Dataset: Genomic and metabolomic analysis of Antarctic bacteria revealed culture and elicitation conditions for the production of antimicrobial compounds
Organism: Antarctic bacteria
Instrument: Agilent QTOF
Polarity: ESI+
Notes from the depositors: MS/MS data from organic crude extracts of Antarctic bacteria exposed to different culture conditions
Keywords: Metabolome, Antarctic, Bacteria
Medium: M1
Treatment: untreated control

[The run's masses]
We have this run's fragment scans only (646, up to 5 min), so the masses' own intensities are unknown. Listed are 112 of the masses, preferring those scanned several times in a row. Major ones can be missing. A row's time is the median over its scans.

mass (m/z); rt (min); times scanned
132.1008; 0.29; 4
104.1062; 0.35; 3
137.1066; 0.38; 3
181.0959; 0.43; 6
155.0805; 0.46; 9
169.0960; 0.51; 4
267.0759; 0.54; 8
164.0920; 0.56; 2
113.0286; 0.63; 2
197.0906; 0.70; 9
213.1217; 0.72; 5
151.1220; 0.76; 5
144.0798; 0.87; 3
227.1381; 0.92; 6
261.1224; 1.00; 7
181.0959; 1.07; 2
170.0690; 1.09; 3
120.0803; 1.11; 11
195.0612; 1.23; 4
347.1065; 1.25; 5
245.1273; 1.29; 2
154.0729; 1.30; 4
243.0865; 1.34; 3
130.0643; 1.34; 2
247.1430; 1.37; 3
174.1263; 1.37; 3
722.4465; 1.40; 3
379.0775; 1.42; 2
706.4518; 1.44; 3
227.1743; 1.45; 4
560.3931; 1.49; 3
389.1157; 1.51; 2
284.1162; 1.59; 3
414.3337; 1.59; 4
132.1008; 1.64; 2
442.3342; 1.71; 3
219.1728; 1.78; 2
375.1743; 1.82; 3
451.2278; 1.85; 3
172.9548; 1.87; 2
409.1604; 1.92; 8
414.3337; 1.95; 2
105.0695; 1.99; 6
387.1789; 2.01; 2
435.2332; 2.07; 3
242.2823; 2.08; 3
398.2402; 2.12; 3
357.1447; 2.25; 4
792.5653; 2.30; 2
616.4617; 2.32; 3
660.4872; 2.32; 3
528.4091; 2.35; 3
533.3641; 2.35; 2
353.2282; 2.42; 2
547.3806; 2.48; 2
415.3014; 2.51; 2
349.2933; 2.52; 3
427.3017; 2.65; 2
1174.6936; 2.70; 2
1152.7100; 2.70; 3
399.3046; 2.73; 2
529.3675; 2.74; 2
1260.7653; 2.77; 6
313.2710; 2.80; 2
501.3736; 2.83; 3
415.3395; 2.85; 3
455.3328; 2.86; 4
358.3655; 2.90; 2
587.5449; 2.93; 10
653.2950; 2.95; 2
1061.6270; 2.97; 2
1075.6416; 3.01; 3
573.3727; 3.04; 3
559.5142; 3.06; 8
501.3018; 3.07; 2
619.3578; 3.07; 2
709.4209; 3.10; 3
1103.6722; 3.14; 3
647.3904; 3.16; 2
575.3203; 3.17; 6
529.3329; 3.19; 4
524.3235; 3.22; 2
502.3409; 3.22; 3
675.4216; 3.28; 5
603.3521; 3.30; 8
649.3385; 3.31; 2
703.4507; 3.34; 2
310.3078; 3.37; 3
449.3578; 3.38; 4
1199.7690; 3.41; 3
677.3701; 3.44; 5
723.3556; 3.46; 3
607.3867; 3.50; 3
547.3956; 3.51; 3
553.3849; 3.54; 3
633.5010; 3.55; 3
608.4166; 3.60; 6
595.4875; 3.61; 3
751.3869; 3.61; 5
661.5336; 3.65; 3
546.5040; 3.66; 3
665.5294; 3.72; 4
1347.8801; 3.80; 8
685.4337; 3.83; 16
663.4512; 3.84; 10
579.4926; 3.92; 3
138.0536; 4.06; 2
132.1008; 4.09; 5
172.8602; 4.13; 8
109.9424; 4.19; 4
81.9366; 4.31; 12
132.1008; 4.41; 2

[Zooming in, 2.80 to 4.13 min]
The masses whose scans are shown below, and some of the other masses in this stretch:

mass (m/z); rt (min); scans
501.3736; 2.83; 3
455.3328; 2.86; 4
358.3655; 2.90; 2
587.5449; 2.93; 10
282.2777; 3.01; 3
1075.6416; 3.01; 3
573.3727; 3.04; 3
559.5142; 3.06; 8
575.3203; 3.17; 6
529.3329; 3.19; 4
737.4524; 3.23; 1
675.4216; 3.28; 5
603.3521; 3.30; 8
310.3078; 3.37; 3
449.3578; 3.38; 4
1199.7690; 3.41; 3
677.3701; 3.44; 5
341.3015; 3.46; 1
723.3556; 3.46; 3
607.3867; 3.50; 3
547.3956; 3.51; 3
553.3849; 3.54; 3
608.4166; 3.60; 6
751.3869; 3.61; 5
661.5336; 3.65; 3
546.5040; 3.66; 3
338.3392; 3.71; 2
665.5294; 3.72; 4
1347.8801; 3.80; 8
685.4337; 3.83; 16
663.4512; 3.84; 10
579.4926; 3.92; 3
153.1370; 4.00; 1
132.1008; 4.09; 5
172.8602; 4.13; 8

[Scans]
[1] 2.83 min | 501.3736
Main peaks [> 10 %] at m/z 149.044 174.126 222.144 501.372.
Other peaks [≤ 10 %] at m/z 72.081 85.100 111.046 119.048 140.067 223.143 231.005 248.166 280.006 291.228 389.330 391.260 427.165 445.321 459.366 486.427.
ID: Losses from the precursor: C2H2O to 459.366. By mass alone: 85.100 C6H13+, 72.081 C4H10N+.

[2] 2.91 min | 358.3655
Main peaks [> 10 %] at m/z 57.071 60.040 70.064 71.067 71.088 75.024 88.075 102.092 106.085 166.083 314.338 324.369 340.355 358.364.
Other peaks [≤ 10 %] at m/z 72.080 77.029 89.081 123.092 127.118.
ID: Ion formula C22H48NO2+; adduct and structure open.
Peak formulas, by exact mass: m/z 57.071 C4H9+; m/z 314.338 C20H44NO+; m/z 340.355 C22H46NO+; m/z 358.364 precursor

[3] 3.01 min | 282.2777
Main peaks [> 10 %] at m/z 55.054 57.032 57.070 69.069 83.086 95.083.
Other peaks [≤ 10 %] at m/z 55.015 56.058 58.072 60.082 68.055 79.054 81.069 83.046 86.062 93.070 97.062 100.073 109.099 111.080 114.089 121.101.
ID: Ion formula C18H36NO+; adduct and structure open.
Peak formulas, by exact mass: m/z 55.054 C4H7+; m/z 57.032 C3H5O+; m/z 57.070 C4H9+; m/z 60.082 C3H10N+; m/z 69.069 C5H9+; m/z 79.054 C6H7+; m/z 81.069 C6H9+; m/z 83.086 C6H11+; m/z 93.070 C7H9+; m/z 114.089 C6H12NO+; m/z 121.101 C9H13+

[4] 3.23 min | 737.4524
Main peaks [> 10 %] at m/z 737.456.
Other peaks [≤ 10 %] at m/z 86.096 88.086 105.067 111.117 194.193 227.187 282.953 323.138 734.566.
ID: By mass alone: 111.117 C8H15+, 88.086 C3H10N3+, 86.096 C5H12N+.

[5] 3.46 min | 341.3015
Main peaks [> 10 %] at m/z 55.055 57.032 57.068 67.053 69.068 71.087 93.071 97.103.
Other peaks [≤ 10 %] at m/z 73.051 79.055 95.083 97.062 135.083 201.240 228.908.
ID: A weak lead: MG 18:0, C21H42O4, [M+H-H2O]+.
Peak formulas, by exact mass: m/z 55.055 C4H7+; m/z 57.032 C3H5O+; m/z 57.068 C4H9+; m/z 67.053 C5H7+; m/z 71.087 C5H11+; m/z 79.055 C6H7+; m/z 93.071 C7H9+

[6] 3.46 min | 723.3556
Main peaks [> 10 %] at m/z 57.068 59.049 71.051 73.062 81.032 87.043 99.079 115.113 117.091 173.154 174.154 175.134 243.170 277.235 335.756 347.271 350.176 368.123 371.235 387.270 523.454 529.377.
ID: By mass alone: 115.113 C7H15O+, 87.043 C4H7O2+, 59.049 C3H7O+, 57.068 C4H9+.

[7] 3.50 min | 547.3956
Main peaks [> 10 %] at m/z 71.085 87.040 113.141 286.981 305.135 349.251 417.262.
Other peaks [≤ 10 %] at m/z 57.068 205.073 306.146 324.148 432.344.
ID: C33H55O6+; most likely C33H54O6 as [M+H]+. No structure assigned.
Peak formulas, by exact mass: m/z 57.068 C4H9+; m/z 71.085 C5H11+; m/z 305.135 C17H21O5+; m/z 417.262 C25H37O5+
Structure candidates for C33H54O6 [M+H]+, most likely first: Tris(2-ethylhexyl)trimellitate, CCCCC(CC)COC(=O)c1ccc(C(=O)OCC(CC)CCCC)c(C(=O)OCC(CC)CCCC)c1, p=0.44; trioctyl benzene-1,2,4-tricarboxylate, CCCCCCCCOC(=O)c1ccc(C(=O)OCCCCCCCC)c(C(=O)OCCCCCCCC)c1, p=0.13; tris(6-methylheptyl) benzene-1,2,4-tricarboxylate, CC(C)CCCCCOC(=O)c1ccc(C(=O)OCCCCCC(C)C)c(C(=O)OCCCCCC(C)C)c1, p=0.04; other, p=0.39

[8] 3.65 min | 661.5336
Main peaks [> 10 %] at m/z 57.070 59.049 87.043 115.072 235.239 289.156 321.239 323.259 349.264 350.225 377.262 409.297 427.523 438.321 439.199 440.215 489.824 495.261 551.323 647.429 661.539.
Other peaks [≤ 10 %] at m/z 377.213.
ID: Best ion formula, uncertain: C39H74NaO6+. A better scan would help confirm this.
Peak formulas, by exact mass: m/z 57.070 C4H9+; m/z 59.049 C3H7O+; m/z 87.043 C4H7O2+; m/z 323.259 C20H35O3+; m/z 377.262 C21H38NaO4+; m/z 409.297 C24H41O5+; m/z 661.539 precursor

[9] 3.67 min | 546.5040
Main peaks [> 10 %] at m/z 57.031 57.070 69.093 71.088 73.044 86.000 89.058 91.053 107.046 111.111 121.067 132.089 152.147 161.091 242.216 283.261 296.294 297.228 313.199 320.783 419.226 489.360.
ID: By mass alone: 89.058 C4H9O2+, 57.070 C4H9+.

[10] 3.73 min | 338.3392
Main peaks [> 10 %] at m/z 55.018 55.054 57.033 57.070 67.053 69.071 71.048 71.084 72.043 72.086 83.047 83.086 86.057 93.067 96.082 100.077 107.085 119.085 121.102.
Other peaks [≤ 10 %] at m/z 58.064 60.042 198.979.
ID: C22H44NO+; most likely C22H43NO as [M+H]+. No structure assigned. A better scan would help confirm this.
Peak formulas, by exact mass: m/z 55.018 C3H3O+; m/z 55.054 C4H7+; m/z 57.033 C3H5O+; m/z 57.070 C4H9+; m/z 58.064 C3H8N+; m/z 67.053 C5H7+; m/z 69.071 C5H9+; m/z 71.048 C4H7O+; m/z 71.084 C5H11+; m/z 72.043 C3H6NO+; m/z 83.086 C6H11+; m/z 96.082 C6H10N+; m/z 107.085 C8H11+; m/z 119.085 C9H11+; m/z 121.102 C9H13+

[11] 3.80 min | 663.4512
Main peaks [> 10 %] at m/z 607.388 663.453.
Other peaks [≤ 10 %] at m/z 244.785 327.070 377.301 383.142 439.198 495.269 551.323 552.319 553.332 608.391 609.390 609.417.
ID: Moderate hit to Tris(2,4-di-tert-butylphenyl)phosphate, CC(C)(C)c1ccc(OP(=O)(Oc2ccc(C(C)(C)C)cc2C(C)(C)C)Oc2ccc(C(C)(C)C)cc2C(C)(C)C)c(C(C)(C)C)c1; C42H63O4P as [M+H]+. The formula is firmer than the structure.
Peak formulas, by exact mass: m/z 383.142 C22H24O4P+; m/z 495.269 C30H40O4P+; m/z 607.388 C38H56O4P+; m/z 663.453 precursor

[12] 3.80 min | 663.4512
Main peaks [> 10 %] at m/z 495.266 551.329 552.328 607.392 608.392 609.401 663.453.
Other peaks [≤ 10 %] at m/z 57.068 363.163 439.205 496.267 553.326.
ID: Tentative: Tris(2,4-di-tert-butylphenyl)phosphate (C42H63O4P, [M+H]+), CC(C)(C)c1ccc(OP(=O)(Oc2ccc(C(C)(C)C)cc2C(C)(C)C)Oc2ccc(C(C)(C)C)cc2C(C)(C)C)c(C(C)(C)C)c1, or a close isomer.
Peak formulas, by exact mass: m/z 439.205 C26H32O4P+; m/z 495.266 C30H40O4P+; m/z 551.329 C34H48O4P+; m/z 607.392 C38H56O4P+; m/z 609.401 C38H58O4P+; m/z 663.453 precursor

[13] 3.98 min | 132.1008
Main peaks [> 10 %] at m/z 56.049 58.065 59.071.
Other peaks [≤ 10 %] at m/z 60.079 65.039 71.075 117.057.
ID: Ion formula C6H14NO2+; adduct and structure open.
Peak formulas, by exact mass: m/z 56.049 C3H6N+; m/z 58.065 C3H8N+; m/z 60.079 C3H10N+; m/z 65.039 C5H5+
Structure candidates, most likely first: (2-hydroxy-3-oxopropyl)-trimethylazanium, C[N+](C)(C)CC(O)C=O as [M]+, p=0.04; acetyloxymethyl(trimethyl)azanium, CC(=O)OC[N+](C)(C)C as [M]+, p=0.04; Beta-alanine betaine, C[N+](C)(C)CCC(=O)[O-] as [M]+, p=0.04; other, p=0.88

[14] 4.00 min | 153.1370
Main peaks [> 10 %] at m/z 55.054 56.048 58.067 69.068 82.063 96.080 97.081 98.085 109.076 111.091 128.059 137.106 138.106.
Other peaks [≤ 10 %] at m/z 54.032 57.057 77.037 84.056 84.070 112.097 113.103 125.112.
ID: Formula C9H16N2, ion [M+H]+. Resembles 1,8-Diazabicyclo[5.4.0]undec-7-ene (N12CCCCCC1=NCCC2) but not peak for peak; possibly an isomer.
Peak formulas, by exact mass: m/z 54.032 C3H4N+; m/z 55.054 C4H7+; m/z 56.048 C3H6N+; m/z 69.068 C5H9+; m/z 96.080 C6H10N+; m/z 109.076 C6H9N2+; m/z 111.091 C6H11N2+; m/z 137.106 C8H13N2+

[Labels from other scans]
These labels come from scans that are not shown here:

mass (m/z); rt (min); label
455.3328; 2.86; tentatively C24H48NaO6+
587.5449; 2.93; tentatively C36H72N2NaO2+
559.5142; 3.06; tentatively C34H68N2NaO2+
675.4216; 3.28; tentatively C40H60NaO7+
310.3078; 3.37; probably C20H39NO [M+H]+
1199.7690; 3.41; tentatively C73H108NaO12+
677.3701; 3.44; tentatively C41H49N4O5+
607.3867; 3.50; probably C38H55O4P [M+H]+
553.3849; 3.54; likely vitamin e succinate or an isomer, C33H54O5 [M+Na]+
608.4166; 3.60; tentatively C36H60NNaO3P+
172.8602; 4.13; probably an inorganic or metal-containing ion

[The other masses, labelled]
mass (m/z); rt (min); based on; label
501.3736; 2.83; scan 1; unassigned
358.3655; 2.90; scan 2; C22H48NO2+
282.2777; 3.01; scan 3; C18H36NO+
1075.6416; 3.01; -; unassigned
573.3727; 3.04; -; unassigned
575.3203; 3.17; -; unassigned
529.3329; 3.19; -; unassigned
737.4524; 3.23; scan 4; unassigned
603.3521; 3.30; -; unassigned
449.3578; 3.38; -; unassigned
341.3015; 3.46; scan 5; tentatively MG 18:0, C21H42O4 [M+H-H2O]+
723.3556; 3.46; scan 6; unassigned
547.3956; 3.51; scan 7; probably C33H54O6 [M+H]+
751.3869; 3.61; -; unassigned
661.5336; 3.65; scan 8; tentatively C39H74NaO6+
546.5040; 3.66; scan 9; unassigned
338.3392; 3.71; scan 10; probably C22H43NO [M+H]+
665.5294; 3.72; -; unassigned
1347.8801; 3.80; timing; probably [2M+Na]+ of the molecule that gives 663.4512 (tentatively Tris(2,4-di-tert-butylphenyl)phosphate or an isomer), usually a lab contaminant
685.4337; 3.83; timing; probably [M+Na]+ of the molecule that gives 663.4512 (tentatively Tris(2,4-di-tert-butylphenyl)phosphate or an isomer), usually a lab contaminant
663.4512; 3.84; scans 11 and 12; tentatively Tris(2,4-di-tert-butylphenyl)phosphate or an isomer, C42H63O4P [M+H]+, usually a lab contaminant
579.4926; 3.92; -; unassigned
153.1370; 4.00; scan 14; tentatively 1,8-Diazabicyclo[5.4.0]undec-7-ene or an isomer, C9H16N2 [M+H]+, usually a lab contaminant
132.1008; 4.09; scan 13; C6H14NO2+

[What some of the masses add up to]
- At 3.84 min, 3 masses probably come from one molecule, tentatively Tris(2,4-di-tert-butylphenyl)phosphate or an isomer (C42H63O4P), usually a lab contaminant: 663.4512 [M+H]+, 685.4337 [M+Na]+ and 1347.8801 [2M+Na]+.